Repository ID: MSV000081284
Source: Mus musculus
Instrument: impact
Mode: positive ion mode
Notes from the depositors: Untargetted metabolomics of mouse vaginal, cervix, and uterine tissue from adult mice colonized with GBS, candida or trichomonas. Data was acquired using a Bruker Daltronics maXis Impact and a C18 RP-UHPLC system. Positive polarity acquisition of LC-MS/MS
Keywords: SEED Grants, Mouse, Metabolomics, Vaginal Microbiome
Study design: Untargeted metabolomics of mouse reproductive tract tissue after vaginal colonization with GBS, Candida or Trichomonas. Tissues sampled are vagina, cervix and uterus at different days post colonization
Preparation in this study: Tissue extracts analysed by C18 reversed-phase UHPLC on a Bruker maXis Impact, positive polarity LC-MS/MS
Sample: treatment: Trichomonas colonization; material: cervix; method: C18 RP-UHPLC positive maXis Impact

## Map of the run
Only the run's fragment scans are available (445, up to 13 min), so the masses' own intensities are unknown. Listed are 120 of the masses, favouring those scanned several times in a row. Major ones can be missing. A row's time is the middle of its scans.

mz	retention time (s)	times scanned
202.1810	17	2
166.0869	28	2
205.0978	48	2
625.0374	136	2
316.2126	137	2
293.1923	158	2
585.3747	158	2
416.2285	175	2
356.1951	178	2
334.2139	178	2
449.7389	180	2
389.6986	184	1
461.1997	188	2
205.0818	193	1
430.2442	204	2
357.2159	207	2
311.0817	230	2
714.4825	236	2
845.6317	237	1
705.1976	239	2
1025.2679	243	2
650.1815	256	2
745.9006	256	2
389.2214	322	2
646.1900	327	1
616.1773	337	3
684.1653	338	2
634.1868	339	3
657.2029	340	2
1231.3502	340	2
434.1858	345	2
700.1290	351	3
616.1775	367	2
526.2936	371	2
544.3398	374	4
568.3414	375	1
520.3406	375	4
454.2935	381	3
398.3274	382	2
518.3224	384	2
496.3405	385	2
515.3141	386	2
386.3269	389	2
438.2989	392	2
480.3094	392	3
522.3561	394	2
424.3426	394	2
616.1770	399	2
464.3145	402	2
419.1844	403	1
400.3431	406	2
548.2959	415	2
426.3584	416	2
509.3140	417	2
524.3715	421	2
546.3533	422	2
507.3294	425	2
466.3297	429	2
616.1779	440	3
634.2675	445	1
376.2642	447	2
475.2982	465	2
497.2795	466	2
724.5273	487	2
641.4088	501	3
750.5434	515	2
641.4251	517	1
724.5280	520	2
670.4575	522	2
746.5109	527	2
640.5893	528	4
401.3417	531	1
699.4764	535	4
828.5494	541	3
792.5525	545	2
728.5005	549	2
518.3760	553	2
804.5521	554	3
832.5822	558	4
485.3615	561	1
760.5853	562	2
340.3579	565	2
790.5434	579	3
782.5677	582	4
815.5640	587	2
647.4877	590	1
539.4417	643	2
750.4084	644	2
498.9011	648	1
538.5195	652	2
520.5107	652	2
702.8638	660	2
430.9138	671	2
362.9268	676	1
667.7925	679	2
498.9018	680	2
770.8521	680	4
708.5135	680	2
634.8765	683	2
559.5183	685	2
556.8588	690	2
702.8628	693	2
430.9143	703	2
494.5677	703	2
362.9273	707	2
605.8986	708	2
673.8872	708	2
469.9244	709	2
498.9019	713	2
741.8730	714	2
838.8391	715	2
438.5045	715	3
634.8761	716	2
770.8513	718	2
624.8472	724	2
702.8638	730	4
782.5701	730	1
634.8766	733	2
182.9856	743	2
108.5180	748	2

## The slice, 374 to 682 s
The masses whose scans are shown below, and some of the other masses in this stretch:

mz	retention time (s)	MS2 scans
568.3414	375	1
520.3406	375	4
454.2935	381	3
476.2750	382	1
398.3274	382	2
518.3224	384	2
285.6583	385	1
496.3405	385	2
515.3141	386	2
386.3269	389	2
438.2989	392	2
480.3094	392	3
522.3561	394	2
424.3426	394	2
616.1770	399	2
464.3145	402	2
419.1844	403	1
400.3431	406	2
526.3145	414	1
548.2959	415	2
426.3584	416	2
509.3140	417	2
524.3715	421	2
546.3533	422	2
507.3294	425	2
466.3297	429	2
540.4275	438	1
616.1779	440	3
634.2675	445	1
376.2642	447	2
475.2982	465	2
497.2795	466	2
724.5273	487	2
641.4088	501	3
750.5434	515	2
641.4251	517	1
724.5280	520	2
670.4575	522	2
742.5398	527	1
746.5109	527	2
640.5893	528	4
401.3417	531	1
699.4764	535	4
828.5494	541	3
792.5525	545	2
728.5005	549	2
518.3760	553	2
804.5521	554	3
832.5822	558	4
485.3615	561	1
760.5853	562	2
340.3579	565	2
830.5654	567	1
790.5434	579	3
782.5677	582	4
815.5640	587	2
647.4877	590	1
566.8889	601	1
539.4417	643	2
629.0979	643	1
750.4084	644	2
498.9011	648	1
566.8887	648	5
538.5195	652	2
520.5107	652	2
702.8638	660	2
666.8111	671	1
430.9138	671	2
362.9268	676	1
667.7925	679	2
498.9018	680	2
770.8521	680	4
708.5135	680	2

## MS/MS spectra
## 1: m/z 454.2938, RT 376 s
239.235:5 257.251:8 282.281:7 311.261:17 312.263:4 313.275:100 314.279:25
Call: Lipid: LPE 16:0 (C21H44NO7P, [M+H]+).
Peaks: 282.281 = C18H36NO+; 311.261 = C19H35O3+; 313.275 = C19H37O3+

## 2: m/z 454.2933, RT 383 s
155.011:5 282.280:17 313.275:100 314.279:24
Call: lysophosphatidylethanolamine; LPE 16:0; C21H44NO7P; [M+H]+.
Peaks: 155.011 = C3H8O5P+; 282.280 = C18H36NO+; 313.275 = C19H37O3+

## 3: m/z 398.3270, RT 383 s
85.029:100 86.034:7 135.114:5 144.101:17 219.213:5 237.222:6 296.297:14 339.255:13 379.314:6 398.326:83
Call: Composition C23H44NO4+; not identified further. (p = 1.00). Class: Fatty Acyls.
Peaks: 85.029 = C4H5O2+; 219.213 = C16H27+; 237.222 = C16H29O+; 296.297 = C19H38NO+; 339.255 = C20H35O4+ (C3H9N lost); 398.326 = C23H44NO4+ precursor

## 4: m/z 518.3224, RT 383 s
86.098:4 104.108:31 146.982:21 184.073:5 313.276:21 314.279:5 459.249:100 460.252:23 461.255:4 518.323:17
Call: [M+Na]+ of C24H50NO7P. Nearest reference: LPC 16:0; the fit is partial. (lysophosphatidylcholine).
Peaks: 86.098 = C5H12N+; 104.108 = C5H14NO+; 146.982 = C2H5NaO4P+; 313.276 = C19H37O3+; 459.249 = C21H41NaO7P+ (C3H9N lost); 518.323 = C24H50NNaO7P+ precursor

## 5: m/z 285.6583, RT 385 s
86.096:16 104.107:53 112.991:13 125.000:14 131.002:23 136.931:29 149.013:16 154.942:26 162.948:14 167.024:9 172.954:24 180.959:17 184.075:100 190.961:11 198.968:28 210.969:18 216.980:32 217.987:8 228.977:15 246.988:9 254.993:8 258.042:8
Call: Reads as inorganic or metal-containing ion. This scan alone may not settle the call. (p = 0.78)

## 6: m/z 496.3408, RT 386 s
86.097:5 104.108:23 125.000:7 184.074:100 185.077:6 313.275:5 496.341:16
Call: Elutes with scan 4, and together they fit one molecule, C24H50NO7P, as [M+Na]+ there and [M+H]+ here. Level 3: LPC 16:0 | C24H50NO7P | [M+H]+.
Peaks: 86.097 = C5H12N+; 104.108 = C5H14NO+; 125.000 = C2H6O4P+; 184.074 = C5H15NO4P+; 313.275 = C19H37O3+; 496.341 = C24H51NO7P+ precursor

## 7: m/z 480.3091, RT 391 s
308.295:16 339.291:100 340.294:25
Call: Lipid: LPE 18:1 (C23H46NO7P, [M+H]+).
Peaks: 308.295 = C20H38NO+; 339.291 = C21H39O3+

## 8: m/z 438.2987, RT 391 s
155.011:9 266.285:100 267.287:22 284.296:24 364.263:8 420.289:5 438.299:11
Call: LPE O-16:1, C21H44NO6P, [M+H]+ (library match). (ether lysophosphatidylethanolamine).
Peaks: 155.011 = C3H8O5P+; 266.285 = C18H36N+; 284.296 = C18H38NO+; 364.263 = C18H39NO4P+ (C3H6O2 lost); 420.289 = C21H43NO5P+ (H2O lost); 438.299 = C21H45NO6P+ precursor

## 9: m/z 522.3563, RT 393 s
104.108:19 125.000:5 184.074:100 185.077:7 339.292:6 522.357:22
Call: Lipid: LPC 18:1 (C26H52NO7P, [M+H]+).
Peaks: 104.108 = C5H14NO+; 125.000 = C2H6O4P+; 184.074 = C5H15NO4P+; 339.292 = C21H39O3+; 522.357 = C26H53NO7P+ precursor

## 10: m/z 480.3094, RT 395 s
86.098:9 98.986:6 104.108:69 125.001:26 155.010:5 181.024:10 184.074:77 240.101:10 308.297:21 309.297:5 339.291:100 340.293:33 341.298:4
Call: Composition C23H47NO7P+; not identified further. (p = 1.00). Class: Glycerophospholipids.
Peaks: 98.986 = H4O4P+; 104.108 = C5H14NO+; 125.001 = C2H6O4P+; 155.010 = C3H8O5P+; 184.074 = C5H15NO4P+; 240.101 = C8H19NO5P+; 308.297 = C20H38NO+; 339.291 = C21H39O3+

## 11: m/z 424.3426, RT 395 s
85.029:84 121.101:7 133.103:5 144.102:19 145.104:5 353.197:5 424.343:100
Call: Composition C25H46NO4+; not identified further. (p = 1.00). Class: Fatty Acyls.
Peaks: 85.029 = C4H5O2+; 121.101 = C9H13+; 144.102 = C7H14NO2+; 424.343 = C25H46NO4+ precursor

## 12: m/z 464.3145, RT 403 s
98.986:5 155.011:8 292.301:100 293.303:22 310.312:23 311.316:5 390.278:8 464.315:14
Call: C23H47NO6P+; most likely C23H46NO6P as [M+H]+. No structure assigned. (p = 0.99). Class: Glycerophospholipids.
Chance of each structure for C23H46NO6P [M+H]+: 0.14 CCCCCC=CCC=CCCCCCCCCNCCOP(=O)(O)OCC(O)CO (in silico); 0.86 not listed
Peaks: 155.011 = C3H8O5P+; 292.301 = C20H38N+; 310.312 = C20H40NO+; 390.278 = C20H41NO4P+ (C3H6O2 lost); 464.315 = C23H47NO6P+ precursor

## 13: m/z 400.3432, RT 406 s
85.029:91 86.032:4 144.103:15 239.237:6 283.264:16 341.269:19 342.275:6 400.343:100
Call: Level 3: CAR 16:0 | C23H45NO4 | [M+H]+.
Peaks: 85.029 = C4H5O2+; 144.103 = C7H14NO2+; 283.264 = C18H35O2+; 341.269 = C20H37O4+ (C3H9N lost); 400.343 = C23H46NO4+ precursor

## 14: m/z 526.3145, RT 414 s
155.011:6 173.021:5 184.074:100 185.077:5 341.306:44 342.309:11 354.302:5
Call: Tentatively the lipid LPS 18:0 (C24H48NO9P, [M+H]+). (p = 0.57).
Peaks: 155.011 = C3H8O5P+; 173.021 = C3H10O6P+; 184.074 = C5H15NO4P+; 341.306 = C21H41O3+; 354.302 = C21H40NO3+

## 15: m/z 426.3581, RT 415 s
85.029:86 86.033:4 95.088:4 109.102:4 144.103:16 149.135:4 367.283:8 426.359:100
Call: [M+H]+ of CAR 18:1, C25H47NO4; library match, given at the level the spectrum supports. Class: acylcarnitine.
Peaks: 85.029 = C4H5O2+; 109.102 = C8H13+; 144.103 = C7H14NO2+; 426.359 = C25H48NO4+ precursor

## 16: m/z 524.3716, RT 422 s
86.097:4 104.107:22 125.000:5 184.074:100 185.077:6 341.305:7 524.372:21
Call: lysophosphatidylcholine; LPC 18:0; C26H54NO7P; [M+H]+. Branching and the place of the chain on the backbone are not determined.
Peaks: 86.097 = C5H12N+; 104.107 = C5H14NO+; 125.000 = C2H6O4P+; 184.074 = C5H15NO4P+; 341.305 = C21H41O3+; 524.372 = C26H55NO7P+ precursor

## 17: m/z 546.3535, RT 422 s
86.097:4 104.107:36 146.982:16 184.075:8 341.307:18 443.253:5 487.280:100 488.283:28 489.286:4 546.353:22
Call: Elutes with scan 16, and the two masses fit one molecule, C26H54NO7P, as [M+H]+ there and [M+Na]+ here. Lipid LPC 18:0 (C26H54NO7P, [M+Na]+), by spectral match. Class: lysophosphatidylcholine.
Peaks: 86.097 = C5H12N+; 104.107 = C5H14NO+; 146.982 = C2H5NaO4P+; 341.307 = C21H41O3+; 487.280 = C23H45NaO7P+ (C3H9N lost); 546.353 = C26H54NNaO7P+ precursor

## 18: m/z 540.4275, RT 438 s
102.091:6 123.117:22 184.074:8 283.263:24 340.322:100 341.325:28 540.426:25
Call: C31H58NO6+; most likely C31H57NO6 as [M+H]+. No structure assigned. (p = 0.81). Class: Fatty Acyls.
Chance of each structure for C31H57NO6 [M+H]+: 0.23 CCCCCCCCCCCCCCCC(=O)OCCN1C(C)(C)CC(OC(=O)CCC(=O)O)CC1(C)C (in silico); 0.77 not listed
Peaks: 102.091 = C5H12NO+; 123.117 = C9H15+; 340.322 = C21H42NO2+; 540.426 = C31H58NO6+ precursor

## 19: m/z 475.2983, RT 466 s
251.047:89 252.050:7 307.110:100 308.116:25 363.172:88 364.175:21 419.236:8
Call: C28H44O4P+; most likely C28H43O4P as [M+H]+. No structure assigned. (p = 0.90). Class: Organic phosphoric acids and derivatives.
Peaks: 251.047 = C12H12O4P+; 307.110 = C16H20O4P+; 363.172 = C20H28O4P+; 419.236 = C24H36O4P+ (C4H8 lost)

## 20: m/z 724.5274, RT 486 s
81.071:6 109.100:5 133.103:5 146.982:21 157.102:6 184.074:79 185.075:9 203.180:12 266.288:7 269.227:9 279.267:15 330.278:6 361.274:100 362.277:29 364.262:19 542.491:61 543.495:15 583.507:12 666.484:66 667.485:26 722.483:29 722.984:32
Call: Composition C41H75NO7P+; not identified further. (p = 0.99). Class: Glycerophospholipids.
Peaks: 157.102 = C12H13+; 184.074 = C5H15NO4P+; 203.180 = C15H23+; 269.227 = C20H29+; 361.274 = C23H37O3+; 364.262 = C18H39NO4P+

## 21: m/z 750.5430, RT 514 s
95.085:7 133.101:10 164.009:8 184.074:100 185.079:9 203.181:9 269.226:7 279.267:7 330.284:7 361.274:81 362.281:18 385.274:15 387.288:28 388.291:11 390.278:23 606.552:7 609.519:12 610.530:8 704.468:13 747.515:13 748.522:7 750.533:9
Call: Composition C43H77NO7P+; not identified further. (p = 0.99). Class: Glycerophospholipids.
Peaks: 95.085 = C7H11+; 133.101 = C10H13+; 184.074 = C5H15NO4P+; 203.181 = C15H23+; 361.274 = C23H37O3+; 362.281 = C23H38O3+•; 390.278 = C20H41NO4P+

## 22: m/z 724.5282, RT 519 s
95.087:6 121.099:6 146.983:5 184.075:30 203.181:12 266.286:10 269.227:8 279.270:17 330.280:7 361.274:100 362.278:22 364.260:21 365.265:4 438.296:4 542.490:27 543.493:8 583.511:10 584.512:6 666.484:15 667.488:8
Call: Composition C41H75NO7P+; not identified further. (p = 0.99). Class: Glycerophospholipids.
Peaks: 95.087 = C7H11+; 184.075 = C5H15NO4P+; 203.181 = C15H23+; 266.286 = C18H36N+; 269.227 = C20H29+; 279.270 = C19H35O+; 330.280 = C22H36NO+; 361.274 = C23H37O3+; 583.511 = C39H67O3+

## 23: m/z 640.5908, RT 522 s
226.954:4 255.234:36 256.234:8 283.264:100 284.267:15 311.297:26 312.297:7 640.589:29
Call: Ion formula probably C39H78NO5+.
Peaks: 255.234 = C16H31O2+; 283.264 = C18H35O2+; 311.297 = C20H39O2+; 640.589 = C39H78NO5+ precursor

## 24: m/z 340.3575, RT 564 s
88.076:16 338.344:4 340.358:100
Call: C22H46NO+; most likely C22H45NO as [M+H]+. No structure assigned. (p = 0.93).
Chance of each structure for C22H45NO [M+H]+: 0.15 4-octadecylmorpholine, CCCCCCCCCCCCCCCCCCN1CCOCC1; 0.04 N-octadecylbutanamide, CCCCCCCCCCCCCCCCCCNC(=O)CCC; 0.81 not listed
Peaks: 88.076 = C4H10NO+; 340.358 = C22H46NO+ precursor

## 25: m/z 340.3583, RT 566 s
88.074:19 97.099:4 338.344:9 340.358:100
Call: Ion formula probably C22H46NO+.

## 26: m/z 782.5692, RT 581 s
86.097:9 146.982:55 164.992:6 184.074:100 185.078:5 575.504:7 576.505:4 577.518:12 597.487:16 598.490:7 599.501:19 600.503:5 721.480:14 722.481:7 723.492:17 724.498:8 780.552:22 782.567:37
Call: Ion formula probably C42H82NNaO8P+. (p = 0.86). Class: Glycerophospholipids.
Peaks: 86.097 = C5H12N+; 146.982 = C2H5NaO4P+; 164.992 = C2H7NaO5P+; 577.518 = C35H70NaO4+; 782.567 = C42H82NNaO8P+ precursor

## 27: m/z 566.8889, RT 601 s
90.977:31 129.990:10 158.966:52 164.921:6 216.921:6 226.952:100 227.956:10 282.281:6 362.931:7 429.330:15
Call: Reads as salt cluster ion. (p = 0.80)

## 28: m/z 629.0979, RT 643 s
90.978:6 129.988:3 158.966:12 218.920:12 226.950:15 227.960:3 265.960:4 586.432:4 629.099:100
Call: Reads as inorganic or metal-containing ion. (p = 0.80)

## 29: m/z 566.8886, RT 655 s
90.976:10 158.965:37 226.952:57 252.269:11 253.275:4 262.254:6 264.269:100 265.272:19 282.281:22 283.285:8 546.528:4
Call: Reads as salt cluster ion. This scan alone may not settle the call. (p = 0.76)

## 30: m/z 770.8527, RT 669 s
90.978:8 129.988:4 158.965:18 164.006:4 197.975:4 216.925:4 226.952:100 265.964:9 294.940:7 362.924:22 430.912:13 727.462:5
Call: Reads as salt cluster ion. This scan alone may not settle the call. (p = 0.88)

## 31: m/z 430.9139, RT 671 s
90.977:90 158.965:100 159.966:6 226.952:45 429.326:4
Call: Reads as salt cluster ion. (p = 0.84)

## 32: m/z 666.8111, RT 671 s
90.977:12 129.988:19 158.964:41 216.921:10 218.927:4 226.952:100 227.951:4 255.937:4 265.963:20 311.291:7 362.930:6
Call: Reads as inorganic or metal-containing ion. (p = 0.80)

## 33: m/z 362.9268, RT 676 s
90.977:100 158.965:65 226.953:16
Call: Reads as salt cluster ion. (p = 0.94)

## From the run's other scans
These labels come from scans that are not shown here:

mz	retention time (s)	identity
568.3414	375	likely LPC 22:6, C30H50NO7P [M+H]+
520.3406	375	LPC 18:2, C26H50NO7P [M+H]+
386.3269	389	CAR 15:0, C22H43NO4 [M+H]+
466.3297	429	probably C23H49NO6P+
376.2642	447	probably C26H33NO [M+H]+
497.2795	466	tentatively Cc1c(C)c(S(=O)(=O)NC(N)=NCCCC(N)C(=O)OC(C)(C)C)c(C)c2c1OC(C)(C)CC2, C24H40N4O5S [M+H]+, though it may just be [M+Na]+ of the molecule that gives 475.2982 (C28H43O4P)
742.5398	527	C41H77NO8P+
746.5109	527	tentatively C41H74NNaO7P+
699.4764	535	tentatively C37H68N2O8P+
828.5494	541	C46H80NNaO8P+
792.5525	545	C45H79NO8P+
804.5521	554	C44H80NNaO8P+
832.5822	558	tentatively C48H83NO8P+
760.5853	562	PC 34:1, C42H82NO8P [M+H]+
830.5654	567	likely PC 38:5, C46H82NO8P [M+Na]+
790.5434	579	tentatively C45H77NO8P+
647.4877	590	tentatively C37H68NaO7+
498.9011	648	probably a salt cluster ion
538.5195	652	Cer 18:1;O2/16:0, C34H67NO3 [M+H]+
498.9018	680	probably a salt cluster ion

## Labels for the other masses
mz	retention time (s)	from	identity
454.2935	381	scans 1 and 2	LPE 16:0, C21H44NO7P [M+H]+
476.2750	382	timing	probably [M+Na]+ of the molecule that gives 454.2935 (LPE 16:0)
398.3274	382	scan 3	C23H44NO4+
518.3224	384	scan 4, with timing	probably [M+Na]+ of the molecule that gives 496.3405 (LPC 16:0)
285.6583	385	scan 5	probably an inorganic or metal-containing ion
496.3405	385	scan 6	LPC 16:0, C24H50NO7P [M+H]+
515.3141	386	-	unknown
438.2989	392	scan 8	putatively LPE O-16:1, C21H44NO6P [M+H]+
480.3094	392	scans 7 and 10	LPE 18:1, C23H46NO7P [M+H]+
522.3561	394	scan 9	LPC 18:1, C26H52NO7P [M+H]+
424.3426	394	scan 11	C25H46NO4+
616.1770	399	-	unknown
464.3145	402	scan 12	probably C23H46NO6P [M+H]+
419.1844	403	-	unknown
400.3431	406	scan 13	CAR 16:0, C23H45NO4 [M+H]+
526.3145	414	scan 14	tentatively LPS 18:0, C24H48NO9P [M+H]+
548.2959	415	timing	probably [M+Na]+ of the molecule that gives 526.3145 (tentatively LPS 18:0)
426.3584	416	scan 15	putatively CAR 18:1, C25H47NO4 [M+H]+
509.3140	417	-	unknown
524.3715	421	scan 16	LPC 18:0, C26H54NO7P [M+H]+
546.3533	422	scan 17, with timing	probably [M+Na]+ of the molecule that gives 524.3715 (LPC 18:0)
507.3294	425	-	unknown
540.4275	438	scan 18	probably C31H57NO6 [M+H]+
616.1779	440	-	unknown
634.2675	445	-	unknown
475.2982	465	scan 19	probably C28H43O4P [M+H]+
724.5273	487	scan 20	C41H75NO7P+
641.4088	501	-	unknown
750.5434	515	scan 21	C43H77NO7P+
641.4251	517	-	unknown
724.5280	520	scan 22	C41H75NO7P+
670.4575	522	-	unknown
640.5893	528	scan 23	tentatively C39H78NO5+
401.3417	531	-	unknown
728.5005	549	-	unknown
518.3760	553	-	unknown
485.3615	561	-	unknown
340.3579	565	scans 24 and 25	probably C22H45NO [M+H]+
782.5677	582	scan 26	tentatively C42H82NNaO8P+
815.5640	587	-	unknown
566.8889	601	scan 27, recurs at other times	probably a salt cluster ion (perhaps background, or a peak's tail)
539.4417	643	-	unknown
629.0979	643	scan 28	probably an inorganic or metal-containing ion
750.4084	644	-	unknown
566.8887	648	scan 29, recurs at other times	probably a salt cluster ion (perhaps background, or a peak's tail)
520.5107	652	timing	probably [M+H-H2O]+ of the molecule that gives 538.5195 (Cer 18:1;O2/16:0)
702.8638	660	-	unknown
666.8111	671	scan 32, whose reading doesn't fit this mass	unknown
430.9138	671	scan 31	probably a salt cluster ion
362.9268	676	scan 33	probably a salt cluster ion
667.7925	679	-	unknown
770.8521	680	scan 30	probably a salt cluster ion
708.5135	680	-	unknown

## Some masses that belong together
- At 381 s, 2 masses probably come from one molecule, LPE 16:0 (C21H44NO7P): 454.2935 [M+H]+ and 476.2750 [M+Na]+.
- At 385 s, 2 masses probably come from one molecule, LPC 16:0 (C24H50NO7P): 496.3405 [M+H]+ and 518.3224 [M+Na]+.
- At 414 s, 2 masses probably come from one molecule, tentatively LPS 18:0 (C24H48NO9P): 526.3145 [M+H]+ and 548.2959 [M+Na]+.
- At 421 s, 2 masses probably come from one molecule, LPC 18:0 (C26H54NO7P): 524.3715 [M+H]+ and 546.3533 [M+Na]+.
- At 652 s, 2 masses probably come from one molecule, Cer 18:1;O2/16:0 (C34H67NO3): 538.5195 [M+H]+ and 520.5107 [M+H-H2O]+.